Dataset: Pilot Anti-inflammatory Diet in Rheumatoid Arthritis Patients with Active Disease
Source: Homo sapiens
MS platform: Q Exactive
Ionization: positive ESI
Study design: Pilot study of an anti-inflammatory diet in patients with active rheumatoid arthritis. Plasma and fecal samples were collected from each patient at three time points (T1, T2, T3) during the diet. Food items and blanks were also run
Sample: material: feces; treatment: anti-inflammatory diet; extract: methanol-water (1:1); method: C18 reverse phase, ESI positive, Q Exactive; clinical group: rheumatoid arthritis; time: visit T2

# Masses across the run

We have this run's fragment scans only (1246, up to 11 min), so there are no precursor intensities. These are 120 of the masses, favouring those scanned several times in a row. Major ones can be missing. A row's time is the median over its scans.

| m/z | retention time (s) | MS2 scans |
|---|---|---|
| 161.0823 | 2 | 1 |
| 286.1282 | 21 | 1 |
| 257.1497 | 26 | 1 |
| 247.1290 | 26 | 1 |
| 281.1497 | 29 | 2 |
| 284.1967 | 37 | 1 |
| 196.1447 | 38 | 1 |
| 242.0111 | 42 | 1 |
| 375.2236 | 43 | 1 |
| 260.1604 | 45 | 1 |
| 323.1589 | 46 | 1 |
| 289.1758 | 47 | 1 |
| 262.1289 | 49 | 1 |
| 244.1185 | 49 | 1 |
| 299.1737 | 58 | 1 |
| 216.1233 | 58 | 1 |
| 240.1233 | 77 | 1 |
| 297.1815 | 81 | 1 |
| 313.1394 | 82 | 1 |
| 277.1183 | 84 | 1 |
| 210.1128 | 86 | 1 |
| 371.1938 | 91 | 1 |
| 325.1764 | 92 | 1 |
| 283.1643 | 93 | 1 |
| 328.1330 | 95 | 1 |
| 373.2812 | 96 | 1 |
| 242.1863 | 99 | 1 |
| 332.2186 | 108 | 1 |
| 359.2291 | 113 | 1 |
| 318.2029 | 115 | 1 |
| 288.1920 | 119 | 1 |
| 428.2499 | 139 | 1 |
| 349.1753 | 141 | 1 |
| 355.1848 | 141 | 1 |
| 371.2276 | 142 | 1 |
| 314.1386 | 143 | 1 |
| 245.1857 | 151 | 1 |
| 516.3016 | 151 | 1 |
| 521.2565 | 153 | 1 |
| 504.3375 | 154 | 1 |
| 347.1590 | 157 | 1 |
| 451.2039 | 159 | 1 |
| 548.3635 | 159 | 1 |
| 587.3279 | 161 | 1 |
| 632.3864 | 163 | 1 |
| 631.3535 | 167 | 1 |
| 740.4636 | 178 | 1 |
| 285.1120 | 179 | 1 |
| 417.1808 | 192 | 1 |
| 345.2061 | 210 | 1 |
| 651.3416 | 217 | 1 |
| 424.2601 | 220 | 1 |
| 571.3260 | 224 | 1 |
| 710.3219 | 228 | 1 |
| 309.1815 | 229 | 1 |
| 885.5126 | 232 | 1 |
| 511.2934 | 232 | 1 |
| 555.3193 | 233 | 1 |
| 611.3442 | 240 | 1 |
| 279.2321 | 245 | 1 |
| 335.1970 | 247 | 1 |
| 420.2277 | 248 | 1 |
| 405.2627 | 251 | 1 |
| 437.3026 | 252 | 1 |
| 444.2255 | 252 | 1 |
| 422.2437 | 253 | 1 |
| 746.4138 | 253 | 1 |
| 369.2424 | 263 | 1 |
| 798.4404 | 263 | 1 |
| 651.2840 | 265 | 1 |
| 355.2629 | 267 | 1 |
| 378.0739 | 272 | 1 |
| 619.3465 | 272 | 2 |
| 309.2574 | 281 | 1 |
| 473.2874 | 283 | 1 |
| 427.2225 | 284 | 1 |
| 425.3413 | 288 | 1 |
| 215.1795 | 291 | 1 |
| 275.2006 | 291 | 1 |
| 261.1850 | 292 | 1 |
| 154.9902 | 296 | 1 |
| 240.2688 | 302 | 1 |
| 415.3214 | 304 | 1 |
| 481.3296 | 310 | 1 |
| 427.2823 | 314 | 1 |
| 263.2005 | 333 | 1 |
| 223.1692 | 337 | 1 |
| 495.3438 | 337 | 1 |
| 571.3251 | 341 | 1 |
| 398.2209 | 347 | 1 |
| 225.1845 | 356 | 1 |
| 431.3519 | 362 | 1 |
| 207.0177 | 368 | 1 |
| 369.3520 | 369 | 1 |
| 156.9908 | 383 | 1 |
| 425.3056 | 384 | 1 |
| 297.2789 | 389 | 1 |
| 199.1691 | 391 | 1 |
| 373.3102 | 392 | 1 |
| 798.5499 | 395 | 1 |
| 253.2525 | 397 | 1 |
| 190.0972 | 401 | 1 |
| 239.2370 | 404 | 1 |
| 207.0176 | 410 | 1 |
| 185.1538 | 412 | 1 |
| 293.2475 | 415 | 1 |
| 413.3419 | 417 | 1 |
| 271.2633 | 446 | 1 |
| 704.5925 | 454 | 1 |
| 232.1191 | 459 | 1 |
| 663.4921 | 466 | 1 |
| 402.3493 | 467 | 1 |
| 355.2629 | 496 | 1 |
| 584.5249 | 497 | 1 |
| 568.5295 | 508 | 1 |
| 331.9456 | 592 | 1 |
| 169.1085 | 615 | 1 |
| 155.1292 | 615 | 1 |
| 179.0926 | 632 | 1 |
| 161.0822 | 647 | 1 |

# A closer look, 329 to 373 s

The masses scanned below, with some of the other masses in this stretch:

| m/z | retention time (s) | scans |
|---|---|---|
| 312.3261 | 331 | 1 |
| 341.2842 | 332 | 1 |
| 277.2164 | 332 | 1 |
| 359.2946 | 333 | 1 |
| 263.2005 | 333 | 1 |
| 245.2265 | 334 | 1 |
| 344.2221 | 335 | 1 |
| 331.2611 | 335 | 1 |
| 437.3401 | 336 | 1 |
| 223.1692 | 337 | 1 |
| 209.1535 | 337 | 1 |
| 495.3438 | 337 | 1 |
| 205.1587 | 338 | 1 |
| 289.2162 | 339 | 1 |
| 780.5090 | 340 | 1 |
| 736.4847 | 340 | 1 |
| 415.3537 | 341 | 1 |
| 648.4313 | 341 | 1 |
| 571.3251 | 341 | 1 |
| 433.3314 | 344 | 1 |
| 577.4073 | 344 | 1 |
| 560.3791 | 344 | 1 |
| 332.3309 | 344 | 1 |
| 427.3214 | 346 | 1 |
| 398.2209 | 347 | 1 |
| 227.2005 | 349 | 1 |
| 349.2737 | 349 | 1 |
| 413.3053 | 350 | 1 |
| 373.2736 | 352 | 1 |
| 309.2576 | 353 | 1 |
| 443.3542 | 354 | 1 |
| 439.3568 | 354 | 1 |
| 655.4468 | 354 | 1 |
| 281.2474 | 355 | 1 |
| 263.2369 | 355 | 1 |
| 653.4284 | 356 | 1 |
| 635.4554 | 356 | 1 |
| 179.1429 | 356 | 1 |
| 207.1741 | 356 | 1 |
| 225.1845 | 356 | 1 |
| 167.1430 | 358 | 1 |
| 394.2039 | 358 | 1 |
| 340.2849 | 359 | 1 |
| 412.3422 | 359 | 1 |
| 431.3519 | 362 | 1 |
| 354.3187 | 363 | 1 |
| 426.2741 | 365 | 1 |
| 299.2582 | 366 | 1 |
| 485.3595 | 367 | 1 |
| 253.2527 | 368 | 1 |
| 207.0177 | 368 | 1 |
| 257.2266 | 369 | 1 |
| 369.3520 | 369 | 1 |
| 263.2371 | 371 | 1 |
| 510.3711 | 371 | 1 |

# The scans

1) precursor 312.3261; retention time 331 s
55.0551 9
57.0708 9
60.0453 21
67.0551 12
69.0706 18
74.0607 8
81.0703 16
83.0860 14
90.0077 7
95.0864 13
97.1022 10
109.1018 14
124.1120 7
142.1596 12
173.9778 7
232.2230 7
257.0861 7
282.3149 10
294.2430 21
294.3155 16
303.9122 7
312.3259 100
The ion is C20H42NO+.
Assigned peaks:
  m/z 55.0551 C4H7+
  m/z 57.0708 C4H9+
  m/z 60.0453 C2H6NO+
  m/z 67.0551 C5H7+
  m/z 69.0706 C5H9+
  m/z 74.0607 C3H8NO+
  m/z 81.0703 C6H9+
  m/z 83.0860 C6H11+
  m/z 95.0864 C7H11+
  m/z 97.1022 C7H13+
  m/z 109.1018 C8H13+
  m/z 124.1120 C8H14N+
  m/z 142.1596 C9H20N+
  m/z 294.3155 C20H40N+ loss of H2O
  m/z 312.3259 C20H42NO+ (precursor)

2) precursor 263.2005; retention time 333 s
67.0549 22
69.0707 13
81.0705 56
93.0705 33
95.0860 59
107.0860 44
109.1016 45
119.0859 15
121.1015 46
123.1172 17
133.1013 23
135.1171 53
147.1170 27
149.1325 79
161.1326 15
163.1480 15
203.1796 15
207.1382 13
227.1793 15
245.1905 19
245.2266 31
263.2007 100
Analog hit: FA 18:3;O | [M+H-H2O]+ | delta -14.0157 | -CH2. That gives C17H27O2+. The scaffold is a hypothesis.
Assigned peaks:
  m/z 67.0549 C5H7+
  m/z 69.0707 C5H9+
  m/z 81.0705 C6H9+
  m/z 93.0705 C7H9+
  m/z 95.0860 C7H11+
  m/z 107.0860 C8H11+
  m/z 109.1016 C8H13+
  m/z 119.0859 C9H11+
  m/z 121.1015 C9H13+
  m/z 123.1172 C9H15+
  m/z 133.1013 C10H13+
  m/z 135.1171 C10H15+
  m/z 147.1170 C11H15+
  m/z 149.1325 C11H17+
  m/z 161.1326 C12H17+
  m/z 163.1480 C12H19+
  m/z 203.1796 C15H23+ loss of C2H4O2
  m/z 207.1382 C13H19O2+ loss of C4H8
  m/z 227.1793 C17H23+ loss of 2 H2O
  m/z 245.1905 C17H25O+ loss of H2O
  m/z 263.2007 C17H27O2+ (precursor)

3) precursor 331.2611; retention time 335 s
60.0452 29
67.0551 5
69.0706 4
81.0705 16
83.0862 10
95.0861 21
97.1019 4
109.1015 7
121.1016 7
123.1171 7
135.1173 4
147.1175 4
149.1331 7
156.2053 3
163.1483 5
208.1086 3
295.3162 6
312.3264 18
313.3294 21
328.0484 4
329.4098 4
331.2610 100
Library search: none. No formula scored well. By mass alone: 163.1483 C12H19+, 149.1331 C11H17+, 135.1173 C10H15+, 123.1171 C9H15+, 121.1016 C9H13+, 109.1015 C8H13+, 97.1019 C7H13+, 95.0861 C7H11+, 83.0862 C6H11+, 81.0705 C6H9+, 69.0706 C5H9+.

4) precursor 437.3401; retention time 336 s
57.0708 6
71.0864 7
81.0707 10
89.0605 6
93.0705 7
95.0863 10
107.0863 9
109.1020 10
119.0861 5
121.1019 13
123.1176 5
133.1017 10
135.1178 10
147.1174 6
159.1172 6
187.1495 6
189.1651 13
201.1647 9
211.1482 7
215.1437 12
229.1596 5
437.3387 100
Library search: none. No formula scored well. By mass alone: 159.1172 C12H15+, 147.1174 C11H15+, 135.1178 C10H15+, 133.1017 C10H13+, 123.1176 C9H15+, 121.1019 C9H13+, 119.0861 C9H11+, 109.1020 C8H13+, 107.0863 C8H11+, 95.0863 C7H11+, 93.0705 C7H9+, 89.0605 C4H9O2+.

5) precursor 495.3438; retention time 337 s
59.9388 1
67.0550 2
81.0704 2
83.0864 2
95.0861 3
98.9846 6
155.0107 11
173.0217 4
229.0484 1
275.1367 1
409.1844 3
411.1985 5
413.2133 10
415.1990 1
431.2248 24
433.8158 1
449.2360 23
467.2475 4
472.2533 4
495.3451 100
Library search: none. No formula scored well. By mass alone: 95.0861 C7H11+, 81.0704 C6H9+, 67.0550 C5H7+.

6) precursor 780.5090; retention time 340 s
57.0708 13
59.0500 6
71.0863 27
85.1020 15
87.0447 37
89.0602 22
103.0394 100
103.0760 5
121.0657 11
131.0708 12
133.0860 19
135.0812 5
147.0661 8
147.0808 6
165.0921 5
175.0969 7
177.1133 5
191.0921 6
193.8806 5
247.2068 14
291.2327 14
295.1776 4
Ion C39H74NO14+, likely [M+NH4]+ of C39H70O14; structure open.
Structure candidates for C39H70O14 [M+NH4]+, most likely first:
  CCCCCCCCCc1ccc(OCCOCCOCCOCCOCCOCCOCCOCCOCCOCCOCCOCC(=O)O)cc1: 43%
  CCC(C)CCC(CC)c1ccc(OCCOCCOCCOCCOCCOCCOCCOCCOCCOCCOCCOCC(=O)O)cc1: 6%
  none of these: 51%
Assigned peaks:
  m/z 57.0708 C4H9+
  m/z 59.0500 C3H7O+
  m/z 71.0863 C5H11+
  m/z 85.1020 C6H13+
  m/z 87.0447 C4H7O2+
  m/z 89.0602 C4H9O2+
  m/z 103.0394 C4H7O3+
  m/z 103.0760 C5H11O2+
  m/z 121.0657 C8H9O+
  m/z 131.0708 C6H11O3+
  m/z 133.0860 C6H13O3+
  m/z 135.0812 C9H11O+
  m/z 147.0661 C6H11O4+
  m/z 147.0808 C10H11O+
  m/z 165.0921 C10H13O2+
  m/z 175.0969 C8H15O4+
  m/z 177.1133 C8H17O4+
  m/z 191.0921 C8H15O5+
  m/z 247.2068 C17H27O+
  m/z 291.2327 C19H31O2+

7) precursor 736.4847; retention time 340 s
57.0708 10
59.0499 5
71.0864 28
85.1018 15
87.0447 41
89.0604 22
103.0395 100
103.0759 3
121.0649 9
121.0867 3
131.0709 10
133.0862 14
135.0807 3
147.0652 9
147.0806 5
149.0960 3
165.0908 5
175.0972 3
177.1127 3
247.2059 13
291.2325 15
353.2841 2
Ion C37H70NO13+, likely [M+NH4]+ of C37H66O13; structure open. Likely class: Phenol ethers.
Structure candidates for C37H66O13 [M+NH4]+, most likely first:
  CCCCCCCCCc1ccc(OCCOCCOCCOCCOCCOCCOCCOCCOCCOCCOCC(=O)O)cc1: 45%
  CCC(C)CCC(CC)c1ccc(OCCOCCOCCOCCOCCOCCOCCOCCOCCOCCOCC(=O)O)cc1: 7%
  none of these: 48%
Assigned peaks:
  m/z 57.0708 C4H9+
  m/z 59.0499 C3H7O+
  m/z 71.0864 C5H11+
  m/z 85.1018 C6H13+
  m/z 87.0447 C4H7O2+
  m/z 89.0604 C4H9O2+
  m/z 103.0395 C4H7O3+
  m/z 121.0649 C8H9O+
  m/z 131.0709 C6H11O3+
  m/z 133.0862 C6H13O3+
  m/z 147.0652 C6H11O4+
  m/z 147.0806 C10H11O+
  m/z 165.0908 C10H13O2+
  m/z 247.2059 C17H27O+
  m/z 291.2325 C19H31O2+

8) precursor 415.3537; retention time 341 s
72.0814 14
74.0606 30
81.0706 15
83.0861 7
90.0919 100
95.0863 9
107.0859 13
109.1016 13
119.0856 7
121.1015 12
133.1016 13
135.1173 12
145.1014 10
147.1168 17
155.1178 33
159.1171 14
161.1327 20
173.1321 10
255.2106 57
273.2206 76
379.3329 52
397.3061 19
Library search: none. No formula scored well. Mass differences fit 2 H2O to 379.3329. By mass alone: 161.1327 C12H17+, 159.1171 C12H15+, 147.1168 C11H15+, 145.1014 C11H13+, 135.1173 C10H15+, 133.1016 C10H13+, 121.1015 C9H13+, 119.0856 C9H11+, 109.1016 C8H13+, 107.0859 C8H11+, 95.0863 C7H11+, 90.0919 C4H12NO+, 83.0861 C6H11+, 81.0706 C6H9+, 74.0606 C3H8NO+, 72.0814 C4H10N+.

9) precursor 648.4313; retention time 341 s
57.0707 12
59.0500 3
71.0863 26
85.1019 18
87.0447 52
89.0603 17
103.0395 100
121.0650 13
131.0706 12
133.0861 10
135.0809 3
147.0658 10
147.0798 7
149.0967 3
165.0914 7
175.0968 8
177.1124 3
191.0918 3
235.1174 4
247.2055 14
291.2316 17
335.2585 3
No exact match. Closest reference: Nonoxynol-9, CCCCCCCCCc1ccc(OCCOCCOCCOCCOCCOCCOCCOCCOCCO)cc1 ([M+NH4]+ 634.4525), shifted by +13.9793 (+O -H2). Ion C33H62NO11+, neutral C33H58O11. Probably CH2 oxidized to a carbonyl; the site is not known. Treat the relationship as a lead only.
Assigned peaks:
  m/z 57.0707 C4H9+
  m/z 71.0863 C5H11+
  m/z 85.1019 C6H13+
  m/z 87.0447 C4H7O2+
  m/z 89.0603 C4H9O2+
  m/z 103.0395 C4H7O3+
  m/z 121.0650 C8H9O+
  m/z 131.0706 C6H11O3+
  m/z 133.0861 C6H13O3+
  m/z 135.0809 C9H11O+
  m/z 147.0658 C6H11O4+
  m/z 149.0967 C10H13O+
  m/z 165.0914 C10H13O2+
  m/z 175.0968 C8H15O4+
  m/z 177.1124 C8H17O4+
  m/z 191.0918 C8H15O5+
  m/z 235.1174 C10H19O6+
  m/z 247.2055 C17H27O+
  m/z 291.2316 C19H31O2+
  m/z 335.2585 C21H35O3+

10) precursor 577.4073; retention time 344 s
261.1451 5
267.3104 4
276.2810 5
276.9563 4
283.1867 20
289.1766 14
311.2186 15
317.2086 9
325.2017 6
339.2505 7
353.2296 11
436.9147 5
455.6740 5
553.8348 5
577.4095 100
Tentative composition C29H57N2O9+. This ion alone may not settle the call.
Assigned peaks:
  m/z 261.1451 C11H21N2O5+
  m/z 283.1867 C11H27N2O6+
  m/z 289.1766 C13H25N2O5+
  m/z 311.2186 C13H31N2O6+
  m/z 317.2086 C15H29N2O5+
  m/z 339.2505 C15H35N2O6+
  m/z 353.2296 C15H33N2O7+
  m/z 577.4095 C29H57N2O9+ (precursor)

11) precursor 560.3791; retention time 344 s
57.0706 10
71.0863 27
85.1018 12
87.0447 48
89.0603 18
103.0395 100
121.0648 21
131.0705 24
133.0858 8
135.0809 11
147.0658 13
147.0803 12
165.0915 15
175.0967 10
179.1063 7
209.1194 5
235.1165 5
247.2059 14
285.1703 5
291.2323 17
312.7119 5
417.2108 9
[M+NH4]+ of C29H50O9; a weak lead is CCCCCCCCCc1ccc(OCCOCCOCCOCCOCCOCCOCC(=O)O)cc1 or something close to it.
Structure candidates for C29H50O9 [M+NH4]+, most likely first:
  CCCCCCCCCc1ccc(OCCOCCOCCOCCOCCOCCOCC(=O)O)cc1: 36%
  CCC(C)CCC(CC)c1ccc(OCCOCCOCCOCCOCCOCCOCC(=O)O)cc1: 8%
  none of these: 56%
Assigned peaks:
  m/z 57.0706 C4H9+
  m/z 71.0863 C5H11+
  m/z 85.1018 C6H13+
  m/z 87.0447 C4H7O2+
  m/z 89.0603 C4H9O2+
  m/z 103.0395 C4H7O3+
  m/z 121.0648 C8H9O+
  m/z 131.0705 C6H11O3+
  m/z 133.0858 C6H13O3+
  m/z 135.0809 C9H11O+
  m/z 147.0658 C6H11O4+
  m/z 147.0803 C10H11O+
  m/z 165.0915 C10H13O2+
  m/z 175.0967 C8H15O4+
  m/z 179.1063 C11H15O2+
  m/z 247.2059 C17H27O+
  m/z 285.1703 C15H25O5+
  m/z 291.2323 C19H31O2+

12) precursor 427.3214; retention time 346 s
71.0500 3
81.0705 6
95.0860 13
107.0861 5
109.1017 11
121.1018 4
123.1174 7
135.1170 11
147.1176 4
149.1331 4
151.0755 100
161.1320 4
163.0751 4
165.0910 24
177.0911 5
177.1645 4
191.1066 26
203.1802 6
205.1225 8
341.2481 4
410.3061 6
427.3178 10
The ion is C28H43O3+. Likely class: Prenol lipids.
Assigned peaks:
  m/z 81.0705 C6H9+
  m/z 95.0860 C7H11+
  m/z 107.0861 C8H11+
  m/z 109.1017 C8H13+
  m/z 123.1174 C9H15+
  m/z 135.1170 C10H15+
  m/z 149.1331 C11H17+
  m/z 151.0755 C9H11O2+
  m/z 161.1320 C12H17+
  m/z 165.0910 C10H13O2+
  m/z 177.0911 C11H13O2+
  m/z 177.1645 C13H21+
  m/z 191.1066 C12H15O2+
  m/z 203.1802 C15H23+
  m/z 205.1225 C13H17O2+
  m/z 427.3178 C28H43O3+ (precursor)

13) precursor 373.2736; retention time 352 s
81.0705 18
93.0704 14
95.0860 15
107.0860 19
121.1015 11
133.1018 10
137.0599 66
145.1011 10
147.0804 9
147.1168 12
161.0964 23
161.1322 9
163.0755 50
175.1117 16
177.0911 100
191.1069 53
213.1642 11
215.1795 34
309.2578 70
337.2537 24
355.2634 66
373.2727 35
The ion is C24H37O3+.
Assigned peaks:
  m/z 81.0705 C6H9+
  m/z 93.0704 C7H9+
  m/z 95.0860 C7H11+
  m/z 107.0860 C8H11+
  m/z 121.1015 C9H13+
  m/z 133.1018 C10H13+
  m/z 137.0599 C8H9O2+
  m/z 145.1011 C11H13+
  m/z 147.0804 C10H11O+
  m/z 147.1168 C11H15+
  m/z 161.0964 C11H13O+
  m/z 161.1322 C12H17+
  m/z 163.0755 C10H11O2+
  m/z 175.1117 C12H15O+
  m/z 177.0911 C11H13O2+
  m/z 191.1069 C12H15O2+
  m/z 213.1642 C16H21+
  m/z 215.1795 C16H23+
  m/z 309.2578 C23H33+ loss of CH2O2 + H2O
  m/z 337.2537 C24H33O+ loss of 2 H2O
  m/z 355.2634 C24H35O2+ loss of H2O
  m/z 373.2727 C24H37O3+ (precursor)

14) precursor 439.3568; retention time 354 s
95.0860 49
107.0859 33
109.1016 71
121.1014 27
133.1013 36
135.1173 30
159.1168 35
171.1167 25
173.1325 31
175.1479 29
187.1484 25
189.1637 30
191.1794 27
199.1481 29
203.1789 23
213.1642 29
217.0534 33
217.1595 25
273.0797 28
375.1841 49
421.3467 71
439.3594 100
The ion is C30H47O2+.
Assigned peaks:
  m/z 95.0860 C7H11+
  m/z 107.0859 C8H11+
  m/z 109.1016 C8H13+
  m/z 121.1014 C9H13+
  m/z 133.1013 C10H13+
  m/z 135.1173 C10H15+
  m/z 159.1168 C12H15+
  m/z 171.1167 C13H15+
  m/z 173.1325 C13H17+
  m/z 175.1479 C13H19+
  m/z 187.1484 C14H19+
  m/z 189.1637 C14H21+
  m/z 191.1794 C14H23+
  m/z 199.1481 C15H19+
  m/z 213.1642 C16H21+
  m/z 217.1595 C15H21O+
  m/z 421.3467 C30H45O+ loss of H2O
  m/z 439.3594 C30H47O2+ (precursor)

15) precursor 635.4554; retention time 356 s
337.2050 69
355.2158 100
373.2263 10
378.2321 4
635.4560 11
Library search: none. Formula candidates: C36H64N2O5P+, score 0.17.

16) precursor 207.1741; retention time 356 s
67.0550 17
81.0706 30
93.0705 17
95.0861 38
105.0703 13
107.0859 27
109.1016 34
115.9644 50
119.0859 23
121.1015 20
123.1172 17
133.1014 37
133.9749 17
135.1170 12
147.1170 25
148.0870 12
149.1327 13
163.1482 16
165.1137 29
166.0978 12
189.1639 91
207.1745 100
The ion is C14H23O+.
Assigned peaks:
  m/z 67.0550 C5H7+
  m/z 81.0706 C6H9+
  m/z 93.0705 C7H9+
  m/z 95.0861 C7H11+
  m/z 105.0703 C8H9+
  m/z 107.0859 C8H11+
  m/z 109.1016 C8H13+ loss of C6H10O
  m/z 119.0859 C9H11+ loss of C5H12O
  m/z 121.1015 C9H13+ loss of C5H10O
  m/z 123.1172 C9H15+ loss of C5H8O
  m/z 133.1014 C10H13+ loss of C4H10O
  m/z 135.1170 C10H15+ loss of C4H8O
  m/z 147.1170 C11H15+ loss of C3H8O
  m/z 149.1327 C11H17+ loss of C3H6O
  m/z 163.1482 C12H19+ loss of C2H4O
  m/z 189.1639 C14H21+ loss of H2O
  m/z 207.1745 C14H23O+ (precursor)

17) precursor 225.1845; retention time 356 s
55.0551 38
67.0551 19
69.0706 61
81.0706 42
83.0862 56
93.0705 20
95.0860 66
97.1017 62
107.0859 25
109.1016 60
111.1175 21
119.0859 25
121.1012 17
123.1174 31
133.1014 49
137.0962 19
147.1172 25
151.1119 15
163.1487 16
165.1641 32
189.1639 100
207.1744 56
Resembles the [M+H-H2O]+ spectrum of 16-hydroxypalmitic acid (O=C(O)CCCCCCCCCCCCCCCO, m/z 255.2319); the precursor differs by -C2H6. That gives C14H25O2+. The formula is firmer than the structure.
Assigned peaks:
  m/z 55.0551 C4H7+
  m/z 67.0551 C5H7+
  m/z 69.0706 C5H9+
  m/z 81.0706 C6H9+
  m/z 83.0862 C6H11+
  m/z 93.0705 C7H9+
  m/z 95.0860 C7H11+
  m/z 97.1017 C7H13+
  m/z 107.0859 C8H11+
  m/z 109.1016 C8H13+
  m/z 111.1175 C8H15+
  m/z 119.0859 C9H11+
  m/z 121.1012 C9H13+
  m/z 123.1174 C9H15+
  m/z 137.0962 C9H13O+ loss of C5H12O
  m/z 147.1172 C11H15+
  m/z 151.1119 C10H15O+ loss of C4H10O
  m/z 163.1487 C12H19+ loss of C2H6O2
  m/z 165.1641 C12H21+ loss of C2H4O2
  m/z 189.1639 C14H21+ loss of 2 H2O
  m/z 207.1744 C14H23O+ loss of H2O

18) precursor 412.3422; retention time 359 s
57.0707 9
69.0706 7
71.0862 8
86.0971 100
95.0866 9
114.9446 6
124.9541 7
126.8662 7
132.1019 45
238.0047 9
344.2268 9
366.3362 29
The ion is C24H46NO4+. Likely class: Carboxylic acids and derivatives.
Assigned peaks:
  m/z 57.0707 C4H9+
  m/z 69.0706 C5H9+
  m/z 71.0862 C5H11+
  m/z 86.0971 C5H12N+
  m/z 95.0866 C7H11+
  m/z 132.1019 C6H14NO2+
  m/z 366.3362 C23H44NO2+ loss of CH2O2

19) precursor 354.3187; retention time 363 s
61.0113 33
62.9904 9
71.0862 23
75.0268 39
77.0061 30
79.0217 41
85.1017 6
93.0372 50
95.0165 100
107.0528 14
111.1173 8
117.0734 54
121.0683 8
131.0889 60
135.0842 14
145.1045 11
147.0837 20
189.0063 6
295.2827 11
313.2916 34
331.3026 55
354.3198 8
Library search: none. No formula scored well. By mass alone: 111.1173 C8H15+, 85.1017 C6H13+, 71.0862 C5H11+.

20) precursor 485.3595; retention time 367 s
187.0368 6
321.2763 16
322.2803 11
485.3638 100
Tentative composition C29H50NaO4+. This ion alone may not settle the call.
Assigned peaks:
  m/z 187.0368 C9H8NaO3+
  m/z 321.2763 C19H38NaO2+
  m/z 485.3638 C29H50NaO4+ (precursor)

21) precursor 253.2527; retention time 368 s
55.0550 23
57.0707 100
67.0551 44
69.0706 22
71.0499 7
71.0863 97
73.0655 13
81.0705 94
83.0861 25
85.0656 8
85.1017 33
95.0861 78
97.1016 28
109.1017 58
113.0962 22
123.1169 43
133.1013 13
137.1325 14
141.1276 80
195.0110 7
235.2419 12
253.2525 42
The ion is C17H33O+. Likely class: Fatty Acyls.
Assigned peaks:
  m/z 55.0550 C4H7+
  m/z 57.0707 C4H9+
  m/z 67.0551 C5H7+
  m/z 69.0706 C5H9+
  m/z 71.0499 C4H7O+
  m/z 71.0863 C5H11+
  m/z 73.0655 C4H9O+
  m/z 81.0705 C6H9+
  m/z 83.0861 C6H11+
  m/z 85.0656 C5H9O+
  m/z 85.1017 C6H13+
  m/z 95.0861 C7H11+
  m/z 97.1016 C7H13+
  m/z 109.1017 C8H13+
  m/z 113.0962 C7H13O+
  m/z 123.1169 C9H15+
  m/z 137.1325 C10H17+
  m/z 141.1276 C9H17O+
  m/z 235.2419 C17H31+ loss of H2O
  m/z 253.2525 C17H33O+ (precursor)

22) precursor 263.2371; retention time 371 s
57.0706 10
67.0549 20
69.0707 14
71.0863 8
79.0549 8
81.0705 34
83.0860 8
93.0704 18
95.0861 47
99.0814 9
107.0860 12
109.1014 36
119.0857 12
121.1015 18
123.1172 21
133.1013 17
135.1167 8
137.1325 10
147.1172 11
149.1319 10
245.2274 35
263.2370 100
The ion is C18H31O+. Likely class: Fatty Acyls.
Assigned peaks:
  m/z 57.0706 C4H9+
  m/z 67.0549 C5H7+
  m/z 69.0707 C5H9+
  m/z 71.0863 C5H11+
  m/z 79.0549 C6H7+
  m/z 81.0705 C6H9+
  m/z 83.0860 C6H11+
  m/z 93.0704 C7H9+
  m/z 95.0861 C7H11+
  m/z 99.0814 C6H11O+
  m/z 107.0860 C8H11+
  m/z 109.1014 C8H13+
  m/z 119.0857 C9H11+
  m/z 121.1015 C9H13+
  m/z 123.1172 C9H15+
  m/z 133.1013 C10H13+
  m/z 135.1167 C10H15+
  m/z 137.1325 C10H17+
  m/z 147.1172 C11H15+
  m/z 149.1319 C11H17+
  m/z 245.2274 C18H29+ loss of H2O
  m/z 263.2370 C18H31O+ (precursor)

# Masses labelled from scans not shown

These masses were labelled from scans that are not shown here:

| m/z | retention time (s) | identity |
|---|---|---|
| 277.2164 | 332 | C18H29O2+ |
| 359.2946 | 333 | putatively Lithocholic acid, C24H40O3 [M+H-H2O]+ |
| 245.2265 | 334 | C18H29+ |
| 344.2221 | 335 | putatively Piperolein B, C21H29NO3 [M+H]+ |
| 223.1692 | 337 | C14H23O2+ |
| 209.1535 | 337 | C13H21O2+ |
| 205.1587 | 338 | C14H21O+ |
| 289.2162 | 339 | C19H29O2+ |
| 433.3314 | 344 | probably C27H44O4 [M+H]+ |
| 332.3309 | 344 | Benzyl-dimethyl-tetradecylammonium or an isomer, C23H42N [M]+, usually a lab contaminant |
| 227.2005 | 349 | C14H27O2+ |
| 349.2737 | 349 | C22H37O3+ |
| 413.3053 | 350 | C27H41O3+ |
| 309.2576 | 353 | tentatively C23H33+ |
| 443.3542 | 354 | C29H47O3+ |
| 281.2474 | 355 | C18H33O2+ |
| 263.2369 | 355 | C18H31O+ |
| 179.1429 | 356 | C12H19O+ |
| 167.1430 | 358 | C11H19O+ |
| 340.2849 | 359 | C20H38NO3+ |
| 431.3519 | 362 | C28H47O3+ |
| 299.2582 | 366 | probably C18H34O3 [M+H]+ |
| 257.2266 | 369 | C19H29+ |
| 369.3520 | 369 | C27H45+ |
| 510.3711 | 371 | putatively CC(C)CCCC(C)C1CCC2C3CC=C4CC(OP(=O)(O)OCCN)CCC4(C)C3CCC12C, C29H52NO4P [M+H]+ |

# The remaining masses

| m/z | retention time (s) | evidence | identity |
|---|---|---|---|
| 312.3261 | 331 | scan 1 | C20H42NO+ |
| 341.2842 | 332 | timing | probably [M+H-2H2O]+ of the molecule that gives 359.2946 (putatively Lithocholic acid) |
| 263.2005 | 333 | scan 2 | C17H27O2+ |
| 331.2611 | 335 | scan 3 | unassigned |
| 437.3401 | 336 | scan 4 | unassigned |
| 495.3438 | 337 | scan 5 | unassigned |
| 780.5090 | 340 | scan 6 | probably C39H70O14 [M+NH4]+, in a PEG-type series, so probably a contaminant |
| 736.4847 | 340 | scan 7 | probably C37H66O13 [M+NH4]+, in a PEG-type series, so probably a contaminant |
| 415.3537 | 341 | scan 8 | unassigned |
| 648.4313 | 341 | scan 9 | probably C33H58O11 [M+NH4]+, in a PEG-type series, so probably a contaminant |
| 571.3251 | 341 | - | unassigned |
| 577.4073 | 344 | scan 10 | tentatively C29H57N2O9+ |
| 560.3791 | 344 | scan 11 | tentatively CCCCCCCCCc1ccc(OCCOCCOCCOCCOCCOCCOCC(=O)O)cc1 or an isomer, C29H50O9 [M+NH4]+, usually a lab contaminant |
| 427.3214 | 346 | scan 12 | C28H43O3+ |
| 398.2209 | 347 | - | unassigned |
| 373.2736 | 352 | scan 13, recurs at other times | C24H37O3+ (perhaps background, or a peak's tail) |
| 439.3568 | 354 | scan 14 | C30H47O2+ |
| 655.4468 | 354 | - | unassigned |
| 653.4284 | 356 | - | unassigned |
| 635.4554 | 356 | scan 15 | unassigned |
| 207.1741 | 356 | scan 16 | C14H23O+ |
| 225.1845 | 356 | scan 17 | C14H25O2+ |
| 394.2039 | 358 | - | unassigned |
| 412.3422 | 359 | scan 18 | C24H46NO4+ |
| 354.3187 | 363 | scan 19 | unassigned |
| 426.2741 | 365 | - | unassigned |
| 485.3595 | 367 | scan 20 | tentatively C29H50NaO4+ |
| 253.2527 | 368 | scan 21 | C17H33O+ |
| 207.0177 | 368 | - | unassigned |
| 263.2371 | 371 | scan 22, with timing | probably [M+H-2H2O]+ of the molecule that gives 299.2582 (C18H34O3) |

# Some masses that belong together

- At 333 s, 2 masses probably come from one molecule, putatively Lithocholic acid (C24H40O3): 359.2946 [M+H-H2O]+ and 341.2842 [M+H-2H2O]+.
- At 366 s, 2 masses probably come from one molecule, C18H34O3: 299.2582 [M+H]+ and 263.2371 [M+H-2H2O]+.